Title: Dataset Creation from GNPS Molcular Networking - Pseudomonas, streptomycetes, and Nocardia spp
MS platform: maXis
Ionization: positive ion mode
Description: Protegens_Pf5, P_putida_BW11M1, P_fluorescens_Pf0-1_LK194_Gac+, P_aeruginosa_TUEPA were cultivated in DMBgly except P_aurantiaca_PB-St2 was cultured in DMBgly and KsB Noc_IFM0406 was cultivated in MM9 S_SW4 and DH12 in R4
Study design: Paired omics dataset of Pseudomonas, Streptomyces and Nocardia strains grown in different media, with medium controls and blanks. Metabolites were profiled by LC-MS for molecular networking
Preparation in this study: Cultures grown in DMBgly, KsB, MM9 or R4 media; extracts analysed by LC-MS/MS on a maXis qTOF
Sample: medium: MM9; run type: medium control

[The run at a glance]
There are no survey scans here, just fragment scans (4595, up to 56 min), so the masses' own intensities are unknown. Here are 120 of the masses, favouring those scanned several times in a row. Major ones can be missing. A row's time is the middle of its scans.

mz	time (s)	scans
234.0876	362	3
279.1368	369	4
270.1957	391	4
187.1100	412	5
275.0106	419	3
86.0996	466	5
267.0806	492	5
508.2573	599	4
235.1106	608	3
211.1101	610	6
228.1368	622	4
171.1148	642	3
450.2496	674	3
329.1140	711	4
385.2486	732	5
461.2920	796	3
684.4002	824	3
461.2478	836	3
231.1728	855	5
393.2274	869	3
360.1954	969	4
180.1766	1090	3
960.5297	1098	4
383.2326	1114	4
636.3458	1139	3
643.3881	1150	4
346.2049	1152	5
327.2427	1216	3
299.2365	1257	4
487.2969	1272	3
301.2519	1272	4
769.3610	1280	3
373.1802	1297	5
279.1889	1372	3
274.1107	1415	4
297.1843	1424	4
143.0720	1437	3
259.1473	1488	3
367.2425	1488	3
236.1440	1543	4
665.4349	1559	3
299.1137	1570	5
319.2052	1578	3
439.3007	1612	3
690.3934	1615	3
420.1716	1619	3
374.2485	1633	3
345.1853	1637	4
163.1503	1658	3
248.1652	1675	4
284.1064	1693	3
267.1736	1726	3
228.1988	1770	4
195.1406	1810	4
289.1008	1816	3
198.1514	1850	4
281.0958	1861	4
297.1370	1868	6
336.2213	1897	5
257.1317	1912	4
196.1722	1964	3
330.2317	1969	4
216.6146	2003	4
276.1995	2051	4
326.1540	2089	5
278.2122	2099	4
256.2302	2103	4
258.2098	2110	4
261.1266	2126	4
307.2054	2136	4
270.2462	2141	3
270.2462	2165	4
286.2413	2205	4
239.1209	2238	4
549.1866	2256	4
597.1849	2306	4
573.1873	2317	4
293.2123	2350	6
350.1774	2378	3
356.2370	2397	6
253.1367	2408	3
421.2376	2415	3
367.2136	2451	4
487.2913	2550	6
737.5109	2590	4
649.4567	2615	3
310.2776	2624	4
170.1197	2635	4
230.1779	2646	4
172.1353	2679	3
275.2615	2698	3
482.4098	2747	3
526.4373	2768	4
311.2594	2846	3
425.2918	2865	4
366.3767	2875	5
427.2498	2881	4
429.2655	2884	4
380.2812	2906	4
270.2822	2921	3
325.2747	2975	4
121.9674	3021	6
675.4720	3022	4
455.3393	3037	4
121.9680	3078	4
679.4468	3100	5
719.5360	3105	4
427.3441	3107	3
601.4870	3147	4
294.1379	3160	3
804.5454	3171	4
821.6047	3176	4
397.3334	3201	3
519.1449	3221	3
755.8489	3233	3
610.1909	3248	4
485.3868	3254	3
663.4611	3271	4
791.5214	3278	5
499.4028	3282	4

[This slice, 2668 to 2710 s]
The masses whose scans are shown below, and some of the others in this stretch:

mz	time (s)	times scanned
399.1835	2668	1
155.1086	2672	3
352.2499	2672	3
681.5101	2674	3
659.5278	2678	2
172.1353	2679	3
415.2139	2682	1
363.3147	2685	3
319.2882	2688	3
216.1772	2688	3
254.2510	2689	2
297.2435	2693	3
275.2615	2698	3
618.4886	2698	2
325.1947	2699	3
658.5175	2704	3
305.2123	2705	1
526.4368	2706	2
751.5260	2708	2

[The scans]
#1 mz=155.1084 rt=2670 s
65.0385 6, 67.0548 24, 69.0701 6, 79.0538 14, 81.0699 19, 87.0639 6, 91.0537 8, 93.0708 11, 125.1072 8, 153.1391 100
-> Likely formula C9H14O2 ([M+H]+, ion C9H15O2+). Much of the strong signal is not assigned to this ion.

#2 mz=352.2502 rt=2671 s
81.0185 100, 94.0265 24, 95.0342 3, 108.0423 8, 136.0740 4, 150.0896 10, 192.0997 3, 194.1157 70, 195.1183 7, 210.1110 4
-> Likely formula C18H35NO4 ([M+Na]+, ion C18H35NNaO4+).
Annotated peaks: 94.0265 C3H5NNaO+; 108.0423 C4H7NNaO+; 150.0896 C7H13NNaO+; 194.1157 C9H17NNaO2+ (C9H18O2 lost)
Ranked candidates for C18H35NO4 [M+Na]+: CCCCCCCCC1OOC(CCCCCCCC(N)=O)O1 (in silico) 19%; something else 81%

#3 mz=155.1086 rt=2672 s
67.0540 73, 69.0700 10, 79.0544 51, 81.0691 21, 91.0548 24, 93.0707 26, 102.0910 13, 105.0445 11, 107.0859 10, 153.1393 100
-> Likely formula C9H14O2 ([M+H]+, ion C9H15O2+).
Annotated peaks: 67.0540 C5H7+ (C4H8O2 lost); 69.0700 C5H9+ (C4H6O2 lost); 79.0544 C6H7+ (C3H8O2 lost); 81.0691 C6H9+ (C3H6O2 lost); 91.0548 C7H7+; 93.0707 C7H9+ (C2H6O2 lost); 107.0859 C8H11+ (CH4O2 lost)

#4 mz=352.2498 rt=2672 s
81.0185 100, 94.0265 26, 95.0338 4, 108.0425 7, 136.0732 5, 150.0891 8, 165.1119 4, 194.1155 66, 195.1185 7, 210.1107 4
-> Likely formula C18H35NO4 ([M+Na]+, ion C18H35NNaO4+).
Annotated peaks: 94.0265 C3H5NNaO+; 108.0425 C4H7NNaO+; 136.0732 C6H11NNaO+; 150.0891 C7H13NNaO+; 165.1119 C7H17O4+ (C11H18NNa lost); 194.1155 C9H17NNaO2+ (C9H18O2 lost); 210.1107 C9H17NNaO3+ (C9H18O lost)
Ranked candidates for C18H35NO4 [M+Na]+: CCCCCCCCC1OOC(CCCCCCCC(N)=O)O1 (in silico) 19%; something else 81%

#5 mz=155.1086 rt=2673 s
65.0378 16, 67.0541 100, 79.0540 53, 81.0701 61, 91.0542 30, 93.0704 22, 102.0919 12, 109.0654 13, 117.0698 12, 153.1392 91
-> Likely formula C9H14O2 ([M+H]+, ion C9H15O2+).
Annotated peaks: 65.0378 C5H5+ (C4H10O2 lost); 67.0541 C5H7+ (C4H8O2 lost); 79.0540 C6H7+ (C3H8O2 lost); 81.0701 C6H9+ (C3H6O2 lost); 91.0542 C7H7+; 93.0704 C7H9+ (C2H6O2 lost); 109.0654 C7H9O+ (C2H6O lost)

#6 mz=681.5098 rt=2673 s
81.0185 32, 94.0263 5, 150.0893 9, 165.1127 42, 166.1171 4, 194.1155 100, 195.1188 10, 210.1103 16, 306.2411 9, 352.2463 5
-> Comes out with scan 2, and the two masses fit one molecule, C18H35NO4, as [M+Na]+ there and [2M+Na]+ here. The ion is then C36H70N2NaO8+.
Annotated peaks: 94.0263 C3H5NNaO+; 150.0893 C7H13NNaO+; 165.1127 C7H17O4+; 194.1155 C9H17NNaO2+; 210.1103 C9H17NNaO3+; 306.2411 C17H33NNaO2+; 352.2463 C18H35NNaO4+

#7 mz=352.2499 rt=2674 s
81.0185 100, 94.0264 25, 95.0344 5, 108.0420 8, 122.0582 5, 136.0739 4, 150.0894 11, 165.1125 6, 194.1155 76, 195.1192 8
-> Likely formula C18H35NO4 ([M+Na]+, ion C18H35NNaO4+).
Annotated peaks: 94.0264 C3H5NNaO+; 95.0344 C2H7O4+; 108.0420 C4H7NNaO+; 122.0582 C5H9NNaO+; 136.0739 C6H11NNaO+; 150.0894 C7H13NNaO+; 165.1125 C7H17O4+ (C11H18NNa lost); 194.1155 C9H17NNaO2+ (C9H18O2 lost)
Ranked candidates for C18H35NO4 [M+Na]+: CCCCCCCCC1OOC(CCCCCCCC(N)=O)O1 (in silico) 19%; something else 81%

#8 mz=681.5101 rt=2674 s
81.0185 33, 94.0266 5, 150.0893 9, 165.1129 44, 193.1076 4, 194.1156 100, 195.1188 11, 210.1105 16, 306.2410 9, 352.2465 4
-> Comes out with scan 2, and together they fit one molecule, C18H35NO4, as [M+Na]+ there and [2M+Na]+ here. The ion is then C36H70N2NaO8+.
Annotated peaks: 94.0266 C3H5NNaO+; 150.0893 C7H13NNaO+; 165.1129 C7H17O4+; 193.1076 C8H17O5+; 194.1156 C9H17NNaO2+; 210.1105 C9H17NNaO3+; 306.2410 C17H33NNaO2+; 352.2465 C18H35NNaO4+

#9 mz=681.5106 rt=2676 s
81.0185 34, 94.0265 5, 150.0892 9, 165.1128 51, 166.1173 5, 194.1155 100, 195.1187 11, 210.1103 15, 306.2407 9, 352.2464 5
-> Comes out with scan 2, and together they fit one molecule, C18H35NO4, as [M+Na]+ there and [2M+Na]+ here. That would make the ion C36H70N2NaO8+.
Annotated peaks: 94.0265 C3H5NNaO+; 150.0892 C7H13NNaO+; 165.1128 C7H17O4+; 194.1155 C9H17NNaO2+; 210.1103 C9H17NNaO3+; 306.2407 C17H33NNaO2+; 352.2464 C18H35NNaO4+

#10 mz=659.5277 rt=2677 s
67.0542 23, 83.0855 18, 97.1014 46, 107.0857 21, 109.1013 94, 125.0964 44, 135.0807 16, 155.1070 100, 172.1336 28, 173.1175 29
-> Tentative composition C39H72NaO6+.
Annotated peaks: 67.0542 C5H7+; 83.0855 C6H11+; 97.1014 C7H13+; 107.0857 C8H11+; 109.1013 C8H13+; 125.0964 C8H13O+; 135.0807 C9H11O+; 155.1070 C9H15O2+; 173.1175 C9H17O3+

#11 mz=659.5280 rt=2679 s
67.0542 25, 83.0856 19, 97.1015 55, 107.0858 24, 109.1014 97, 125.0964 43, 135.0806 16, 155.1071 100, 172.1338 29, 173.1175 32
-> Tentative composition C39H72NaO6+.
Annotated peaks: 67.0542 C5H7+; 83.0856 C6H11+; 97.1015 C7H13+; 107.0858 C8H11+; 109.1014 C8H13+; 125.0964 C8H13O+; 135.0806 C9H11O+; 155.1071 C9H15O2+; 173.1175 C9H17O3+

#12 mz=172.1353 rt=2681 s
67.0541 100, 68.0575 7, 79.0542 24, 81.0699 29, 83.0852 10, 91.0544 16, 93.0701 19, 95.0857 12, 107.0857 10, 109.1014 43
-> The ion is C9H18NO2+.
Annotated peaks: 67.0541 C5H7+ (C4H11NO2 lost); 79.0542 C6H7+; 81.0699 C6H9+ (C3H9NO2 lost); 83.0852 C6H11+ (C3H7NO2 lost); 91.0544 C7H7+; 93.0701 C7H9+; 95.0857 C7H11+ (C2H7NO2 lost); 107.0857 C8H11+; 109.1014 C8H13+ (CH5NO2 lost)

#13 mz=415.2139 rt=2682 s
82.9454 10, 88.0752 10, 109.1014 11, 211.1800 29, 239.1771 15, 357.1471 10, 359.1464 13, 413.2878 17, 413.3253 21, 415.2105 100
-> Losses from the precursor: C6H8O6 to 239.1771. Small ions: 109.1014 C8H13+, 88.0752 C4H10NO+. No confident formula. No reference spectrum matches.

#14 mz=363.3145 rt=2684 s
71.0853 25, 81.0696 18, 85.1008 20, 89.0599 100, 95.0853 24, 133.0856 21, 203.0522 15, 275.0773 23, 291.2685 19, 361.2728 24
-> Tentatively 3,6,9,12-Tetraoxatetracosan-1-ol, CCCCCCCCCCCCOCCOCCOCCOCCO or a related isomer (C20H42O5, [M+H]+). Class: Organooxygen compounds.
Annotated peaks: 71.0853 C5H11+; 81.0696 C6H9+; 85.1008 C6H13+; 95.0853 C7H11+; 291.2685 C20H35O+
Ranked candidates for C20H42O5 [M+H]+: 3,6,9,12-Tetraoxatetracosan-1-ol, CCCCCCCCCCCCOCCOCCOCCOCCO 22%; 2-[2-[2-[2-(5-methylundecoxy)ethoxy]ethoxy]ethoxy]ethanol, CCCCCCC(C)CCCCOCCOCCOCCOCCO 10%; 2-[2-[2-[2-(6-methylundecoxy)ethoxy]ethoxy]ethoxy]ethanol, CCCCCC(C)CCCCCOCCOCCOCCOCCO 3%; something else 65%

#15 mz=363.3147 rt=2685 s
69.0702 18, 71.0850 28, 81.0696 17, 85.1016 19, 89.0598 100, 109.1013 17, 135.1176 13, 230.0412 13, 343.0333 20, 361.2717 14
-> Tentative composition C20H43O5+.
Annotated peaks: 69.0702 C5H9+; 71.0850 C5H11+; 81.0696 C6H9+; 85.1016 C6H13+; 109.1013 C8H13+; 135.1176 C10H15+
Ranked candidates for C20H42O5 [M+H]+: 3,6,9,12-Tetraoxatetracosan-1-ol, CCCCCCCCCCCCOCCOCCOCCOCCO 22%; 1-[2-[2-(2-hydroxyethoxy)ethoxy]ethoxy]tetradecan-2-ol, CCCCCCCCCCCCC(O)COCCOCCOCCO 5%; something else 73%

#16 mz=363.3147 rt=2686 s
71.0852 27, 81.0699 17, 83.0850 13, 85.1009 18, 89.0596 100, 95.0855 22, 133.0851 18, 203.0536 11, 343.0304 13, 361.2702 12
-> Tentatively 3,6,9,12-Tetraoxatetracosan-1-ol, CCCCCCCCCCCCOCCOCCOCCOCCO or a related isomer (C20H42O5, [M+H]+). Class: Organooxygen compounds.
Annotated peaks: 71.0852 C5H11+; 81.0699 C6H9+; 83.0850 C6H11+; 85.1009 C6H13+; 95.0855 C7H11+
Ranked candidates for C20H42O5 [M+H]+: 3,6,9,12-Tetraoxatetracosan-1-ol, CCCCCCCCCCCCOCCOCCOCCOCCO 22%; 2-[2-[2-[2-(5-methylundecoxy)ethoxy]ethoxy]ethoxy]ethanol, CCCCCCC(C)CCCCOCCOCCOCCOCCO 12%; 2-[2-[2-[2-(5-ethyldecoxy)ethoxy]ethoxy]ethoxy]ethanol, CCCCCC(CC)CCCCOCCOCCOCCOCCO 11%; something else 55%

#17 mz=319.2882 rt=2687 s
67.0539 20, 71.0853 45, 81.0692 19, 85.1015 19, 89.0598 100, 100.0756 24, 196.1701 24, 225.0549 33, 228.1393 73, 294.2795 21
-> Small ions: 100.0756 C5H10NO+, 89.0598 C4H9O2+, 85.1015 C6H13+, 71.0853 C5H11+, 67.0539 C5H7+. Possible markers: 89.0598 (polyethylene glycol unit). No confident formula. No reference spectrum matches.

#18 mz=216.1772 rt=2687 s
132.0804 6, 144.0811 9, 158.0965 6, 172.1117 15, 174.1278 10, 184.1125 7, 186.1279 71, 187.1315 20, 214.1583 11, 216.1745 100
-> Likely formula C15H21N ([M+H]+, ion C15H22N+).
Annotated peaks: 132.0804 C9H10N+ (C6H12 lost); 144.0811 C10H10N+ (C5H12 lost); 158.0965 C11H12N+ (C4H10 lost); 172.1117 C12H14N+ (C3H8 lost); 174.1278 C12H16N+ (C3H6 lost); 186.1279 C13H16N+ (C2H6 lost); 216.1745 C15H22N+ precursor

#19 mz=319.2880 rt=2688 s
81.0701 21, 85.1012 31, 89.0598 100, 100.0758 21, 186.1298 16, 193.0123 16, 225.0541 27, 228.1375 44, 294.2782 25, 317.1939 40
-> Tentatively Triethylene Glycol Monododecyl Ether, CCCCCCCCCCCCOCCOCCOCCO or a related isomer (C18H38O4, [M+H]+).

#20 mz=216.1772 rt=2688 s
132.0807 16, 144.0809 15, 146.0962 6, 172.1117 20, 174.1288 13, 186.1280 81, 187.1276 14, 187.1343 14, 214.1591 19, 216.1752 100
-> Likely formula C15H21N ([M+H]+, ion C15H22N+).
Annotated peaks: 132.0807 C9H10N+ (C6H12 lost); 144.0809 C10H10N+ (C5H12 lost); 146.0962 C10H12N+ (C5H10 lost); 172.1117 C12H14N+ (C3H8 lost); 174.1288 C12H16N+ (C3H6 lost); 186.1280 C13H16N+ (C2H6 lost); 216.1752 C15H22N+ precursor

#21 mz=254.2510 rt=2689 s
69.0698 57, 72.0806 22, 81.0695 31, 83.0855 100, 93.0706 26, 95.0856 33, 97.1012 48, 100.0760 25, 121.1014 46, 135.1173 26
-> The ion is C16H32NO+.
Annotated peaks: 69.0698 C5H9+ (C11H23NO lost); 72.0806 C4H10N+ (C12H22O lost); 81.0695 C6H9+ (C10H23NO lost); 83.0855 C6H11+ (C10H21NO lost); 93.0706 C7H9+; 95.0856 C7H11+ (C9H21NO lost); 97.1012 C7H13+ (C9H19NO lost); 100.0760 C5H10NO+ (C11H22 lost); 121.1014 C9H13+; 135.1173 C10H15+

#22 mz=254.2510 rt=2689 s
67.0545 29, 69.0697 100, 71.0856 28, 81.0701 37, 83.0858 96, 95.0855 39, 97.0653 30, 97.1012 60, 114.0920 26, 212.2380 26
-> The ion is C16H32NO+.
Annotated peaks: 67.0545 C5H7+ (C11H25NO lost); 69.0697 C5H9+ (C11H23NO lost); 71.0856 C5H11+ (C11H21NO lost); 81.0701 C6H9+ (C10H23NO lost); 83.0858 C6H11+ (C10H21NO lost); 95.0855 C7H11+ (C9H21NO lost); 97.0653 C6H9O+ (C10H23N lost); 97.1012 C7H13+ (C9H19NO lost); 114.0920 C6H12NO+ (C10H20 lost); 212.2380 C14H30N+ (C2H2O lost)

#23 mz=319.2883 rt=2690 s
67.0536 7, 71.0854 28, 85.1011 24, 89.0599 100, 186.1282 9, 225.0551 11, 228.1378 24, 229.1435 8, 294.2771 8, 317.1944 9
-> Tentative composition C18H39O4+.
Annotated peaks: 67.0536 C5H7+; 71.0854 C5H11+; 85.1011 C6H13+

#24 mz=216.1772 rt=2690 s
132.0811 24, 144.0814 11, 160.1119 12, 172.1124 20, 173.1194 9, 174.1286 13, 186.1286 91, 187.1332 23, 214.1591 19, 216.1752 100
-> Likely formula C15H21N ([M+H]+, ion C15H22N+).
Annotated peaks: 132.0811 C9H10N+ (C6H12 lost); 144.0814 C10H10N+ (C5H12 lost); 160.1119 C11H14N+ (C4H8 lost); 172.1124 C12H14N+ (C3H8 lost); 173.1194 C12H15N+•; 174.1286 C12H16N+ (C3H6 lost); 186.1286 C13H16N+ (C2H6 lost); 216.1752 C15H22N+ precursor

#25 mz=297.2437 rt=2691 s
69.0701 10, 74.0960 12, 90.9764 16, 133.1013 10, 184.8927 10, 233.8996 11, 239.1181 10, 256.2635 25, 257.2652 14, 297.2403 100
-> Small ions: 74.0960 C4H12N+, 69.0701 C5H9+. No confident formula. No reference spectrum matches.

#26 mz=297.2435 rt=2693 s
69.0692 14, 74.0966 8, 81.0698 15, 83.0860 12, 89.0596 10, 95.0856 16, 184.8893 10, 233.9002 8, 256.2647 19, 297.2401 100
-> Small ions: 95.0856 C7H11+, 89.0596 C4H9O2+, 83.0860 C6H11+, 81.0698 C6H9+, 74.0966 C4H12N+. Possible markers: 89.0596 (polyethylene glycol unit). No confident formula. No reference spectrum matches.

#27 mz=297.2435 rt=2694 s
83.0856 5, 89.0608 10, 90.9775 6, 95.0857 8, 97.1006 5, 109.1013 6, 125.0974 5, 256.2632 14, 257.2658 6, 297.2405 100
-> Small ions: 109.1013 C8H13+, 95.0857 C7H11+, 83.0856 C6H11+. No confident formula. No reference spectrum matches.

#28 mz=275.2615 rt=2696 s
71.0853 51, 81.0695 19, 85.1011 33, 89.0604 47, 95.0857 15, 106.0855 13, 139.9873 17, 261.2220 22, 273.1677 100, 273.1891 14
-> Small ions: 71.0853 C5H11+. No confident formula. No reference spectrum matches.

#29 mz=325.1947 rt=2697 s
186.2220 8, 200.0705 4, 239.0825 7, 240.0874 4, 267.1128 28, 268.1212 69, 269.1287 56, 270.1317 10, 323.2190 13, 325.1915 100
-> The ion is C20H25N2O2+.
Annotated peaks: 200.0705 C12H10NO2+ (C8H15N lost); 239.0825 C14H11N2O2+ (C6H14 lost); 267.1128 C16H15N2O2+ (C4H10 lost); 268.1212 C16H16N2O2+•; 269.1287 C16H17N2O2+ (C4H8 lost); 325.1915 C20H25N2O2+ precursor

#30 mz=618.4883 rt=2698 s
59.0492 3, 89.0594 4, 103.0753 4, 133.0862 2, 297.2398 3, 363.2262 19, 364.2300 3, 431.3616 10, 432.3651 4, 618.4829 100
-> Small ions: 133.0862 C6H13O3+, 103.0753 C5H11O2+, 89.0594 C4H9O2+, 59.0492 C3H7O+. Possible markers: 89.0594 (polyethylene glycol unit). No confident formula. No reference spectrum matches.

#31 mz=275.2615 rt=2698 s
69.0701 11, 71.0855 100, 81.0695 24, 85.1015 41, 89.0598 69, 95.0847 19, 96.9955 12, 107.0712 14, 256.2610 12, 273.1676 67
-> Small ions: 71.0855 C5H11+, 69.0701 C5H9+. No confident formula. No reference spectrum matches.

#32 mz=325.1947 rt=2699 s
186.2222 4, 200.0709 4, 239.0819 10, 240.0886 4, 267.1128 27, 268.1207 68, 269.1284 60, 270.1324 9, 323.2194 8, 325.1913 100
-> The ion is C20H25N2O2+.
Annotated peaks: 200.0709 C12H10NO2+ (C8H15N lost); 239.0819 C14H11N2O2+ (C6H14 lost); 267.1128 C16H15N2O2+ (C4H10 lost); 268.1207 C16H16N2O2+•; 269.1284 C16H17N2O2+ (C4H8 lost); 325.1913 C20H25N2O2+ precursor

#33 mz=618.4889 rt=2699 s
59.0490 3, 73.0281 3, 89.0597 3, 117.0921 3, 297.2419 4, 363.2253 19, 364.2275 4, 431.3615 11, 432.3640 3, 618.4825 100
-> Small ions: 89.0597 C4H9O2+, 73.0281 C3H5O2+, 59.0490 C3H7O+. Possible markers: 89.0597 (polyethylene glycol unit). No confident formula. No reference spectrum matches.

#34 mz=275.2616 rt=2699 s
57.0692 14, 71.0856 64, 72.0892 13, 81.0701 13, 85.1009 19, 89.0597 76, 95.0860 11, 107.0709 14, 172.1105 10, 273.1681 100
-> Tentative composition C16H35O3+.
Annotated peaks: 57.0692 C4H9+; 71.0856 C5H11+; 81.0701 C6H9+; 85.1009 C6H13+ (C10H22O3 lost); 95.0860 C7H11+; 107.0709 C4H11O3+ (C12H24 lost)
Ranked candidates for C16H34O3 [M+H]+: 2-(2-dodecoxyethoxy)ethanol, CCCCCCCCCCCCOCCOCCO 38%; something else 62%

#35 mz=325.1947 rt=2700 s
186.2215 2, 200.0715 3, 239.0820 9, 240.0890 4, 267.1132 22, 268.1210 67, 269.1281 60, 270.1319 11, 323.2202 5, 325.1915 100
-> The ion is C20H25N2O2+.
Annotated peaks: 200.0715 C12H10NO2+ (C8H15N lost); 239.0820 C14H11N2O2+ (C6H14 lost); 267.1132 C16H15N2O2+ (C4H10 lost); 268.1210 C16H16N2O2+•; 269.1281 C16H17N2O2+ (C4H8 lost); 325.1915 C20H25N2O2+ precursor

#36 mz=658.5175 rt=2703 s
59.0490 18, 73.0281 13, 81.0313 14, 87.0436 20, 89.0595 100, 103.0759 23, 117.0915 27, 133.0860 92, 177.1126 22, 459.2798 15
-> Likely formula C33H68O11 ([M+NH4]+, ion C33H72NO11+).
Annotated peaks: 59.0490 C3H7O+; 73.0281 C3H5O2+; 87.0436 C4H7O2+; 89.0595 C4H9O2+; 103.0759 C5H11O2+; 117.0915 C6H13O2+; 133.0860 C6H13O3+; 177.1126 C8H17O4+; 459.2798 C20H43O11+ (C13H29N lost)
Ranked candidates for C33H68O11 [M+NH4]+: C13-Alcohol-10-ethoxylate, CCCCCCCCCCCCCOCCOCCOCCOCCOCCOCCOCCOCCOCCOCCO 21%; something else 79%

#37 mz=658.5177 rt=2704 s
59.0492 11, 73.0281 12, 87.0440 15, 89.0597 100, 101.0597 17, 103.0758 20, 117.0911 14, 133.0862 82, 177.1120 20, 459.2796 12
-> Likely formula C33H68O11 ([M+NH4]+, ion C33H72NO11+).
Annotated peaks: 59.0492 C3H7O+; 73.0281 C3H5O2+; 87.0440 C4H7O2+; 89.0597 C4H9O2+; 101.0597 C5H9O2+; 103.0758 C5H11O2+; 117.0911 C6H13O2+; 133.0862 C6H13O3+; 177.1120 C8H17O4+; 459.2796 C20H43O11+ (C13H29N lost)
Ranked candidates for C33H68O11 [M+NH4]+: C13-Alcohol-10-ethoxylate, CCCCCCCCCCCCCOCCOCCOCCOCCOCCOCCOCCOCCOCCOCCO 21%; something else 79%

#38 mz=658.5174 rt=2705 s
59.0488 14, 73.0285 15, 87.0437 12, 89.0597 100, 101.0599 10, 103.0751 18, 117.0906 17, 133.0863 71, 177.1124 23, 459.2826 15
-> Likely formula C33H68O11 ([M+NH4]+, ion C33H72NO11+).
Annotated peaks: 59.0488 C3H7O+; 73.0285 C3H5O2+; 87.0437 C4H7O2+; 89.0597 C4H9O2+; 101.0599 C5H9O2+; 103.0751 C5H11O2+; 117.0906 C6H13O2+; 133.0863 C6H13O3+; 177.1124 C8H17O4+
Ranked candidates for C33H68O11 [M+NH4]+: C13-Alcohol-10-ethoxylate, CCCCCCCCCCCCCOCCOCCOCCOCCOCCOCCOCCOCCOCCOCCO 21%; something else 79%

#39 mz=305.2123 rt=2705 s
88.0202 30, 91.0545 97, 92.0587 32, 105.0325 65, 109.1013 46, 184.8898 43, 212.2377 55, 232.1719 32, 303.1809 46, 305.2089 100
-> Small ions: 109.1013 C8H13+, 91.0545 C7H7+. Possible markers: 91.0545 (benzyl or tropylium). No confident formula. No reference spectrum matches.

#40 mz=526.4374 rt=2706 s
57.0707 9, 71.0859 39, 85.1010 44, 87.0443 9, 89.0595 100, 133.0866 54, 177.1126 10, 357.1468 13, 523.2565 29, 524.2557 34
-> Likely formula C27H56O8 ([M+NH4]+, ion C27H60NO8+).
Annotated peaks: 57.0707 C4H9+; 71.0859 C5H11+; 85.1010 C6H13+; 87.0443 C4H7O2+
Ranked candidates for C27H56O8 [M+NH4]+: CCCCCCCCCCCCCOCCOCCOCCOCCOCCOCCOCCO 36%; CC(C)CCCCCCCCCCOCCOCCOCCOCCOCCOCCOCCO 5%; something else 59%

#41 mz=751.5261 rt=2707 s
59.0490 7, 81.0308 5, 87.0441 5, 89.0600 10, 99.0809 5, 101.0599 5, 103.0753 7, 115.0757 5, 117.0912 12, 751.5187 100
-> Small ions: 117.0912 C6H13O2+, 115.0757 C6H11O2+, 103.0753 C5H11O2+, 101.0599 C5H9O2+, 99.0809 C6H11O+, 89.0600 C4H9O2+, 87.0441 C4H7O2+, 59.0490 C3H7O+. Possible markers: 89.0600 (polyethylene glycol unit). No confident formula. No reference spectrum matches.

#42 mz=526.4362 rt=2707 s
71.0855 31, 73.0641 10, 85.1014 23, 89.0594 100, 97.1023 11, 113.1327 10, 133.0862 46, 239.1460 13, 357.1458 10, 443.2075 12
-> Likely formula C27H56O8 ([M+NH4]+, ion C27H60NO8+). Class: Organooxygen compounds.
Annotated peaks: 71.0855 C5H11+; 73.0641 C4H9O+; 85.1014 C6H13+; 113.1327 C8H17+
Ranked candidates for C27H56O8 [M+NH4]+: CCCCCCCCCCCCCOCCOCCOCCOCCOCCOCCOCCO 38%; CCCCCCCCC(CCCC)OCCOCCOCCOCCOCCOCCOCCO 4%; something else 58%

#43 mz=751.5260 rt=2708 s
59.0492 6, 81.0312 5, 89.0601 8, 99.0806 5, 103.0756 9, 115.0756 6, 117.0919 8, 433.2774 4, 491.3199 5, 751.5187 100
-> Small ions: 115.0756 C6H11O2+, 103.0756 C5H11O2+, 99.0806 C6H11O+, 89.0601 C4H9O2+, 59.0492 C3H7O+. Possible markers: 89.0601 (polyethylene glycol unit). No confident formula. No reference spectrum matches.

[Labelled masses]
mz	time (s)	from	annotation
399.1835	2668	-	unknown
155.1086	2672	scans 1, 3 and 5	probably C9H14O2 [M+H]+ (the spectrum may be mixed)
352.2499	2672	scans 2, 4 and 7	probably C18H35NO4 [M+Na]+
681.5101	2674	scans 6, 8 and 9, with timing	probably [2M+Na]+ of the molecule that gives 352.2499 (C18H35NO4)
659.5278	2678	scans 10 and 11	tentatively C39H72NaO6+
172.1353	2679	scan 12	C9H18NO2+
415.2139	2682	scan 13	unknown
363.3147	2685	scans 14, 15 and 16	tentatively 3,6,9,12-Tetraoxatetracosan-1-ol or an isomer, C20H42O5 [M+H]+, usually a lab contaminant
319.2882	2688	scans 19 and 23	tentatively Triethylene Glycol Monododecyl Ether or an isomer, C18H38O4 [M+H]+, usually a lab contaminant
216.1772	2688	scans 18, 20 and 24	probably C15H21N [M+H]+
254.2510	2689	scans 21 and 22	C16H32NO+
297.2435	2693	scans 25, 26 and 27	unknown
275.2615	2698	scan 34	tentatively C16H35O3+
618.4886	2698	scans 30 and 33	unknown
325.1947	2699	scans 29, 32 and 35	C20H25N2O2+
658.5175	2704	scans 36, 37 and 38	probably C33H68O11 [M+NH4]+
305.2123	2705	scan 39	unknown
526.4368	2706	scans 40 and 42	probably C27H56O8 [M+NH4]+
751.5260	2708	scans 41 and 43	unknown

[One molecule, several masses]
- At 2672 s, 2 masses probably come from one molecule, C18H35NO4: 352.2499 [M+Na]+ and 681.5101 [2M+Na]+.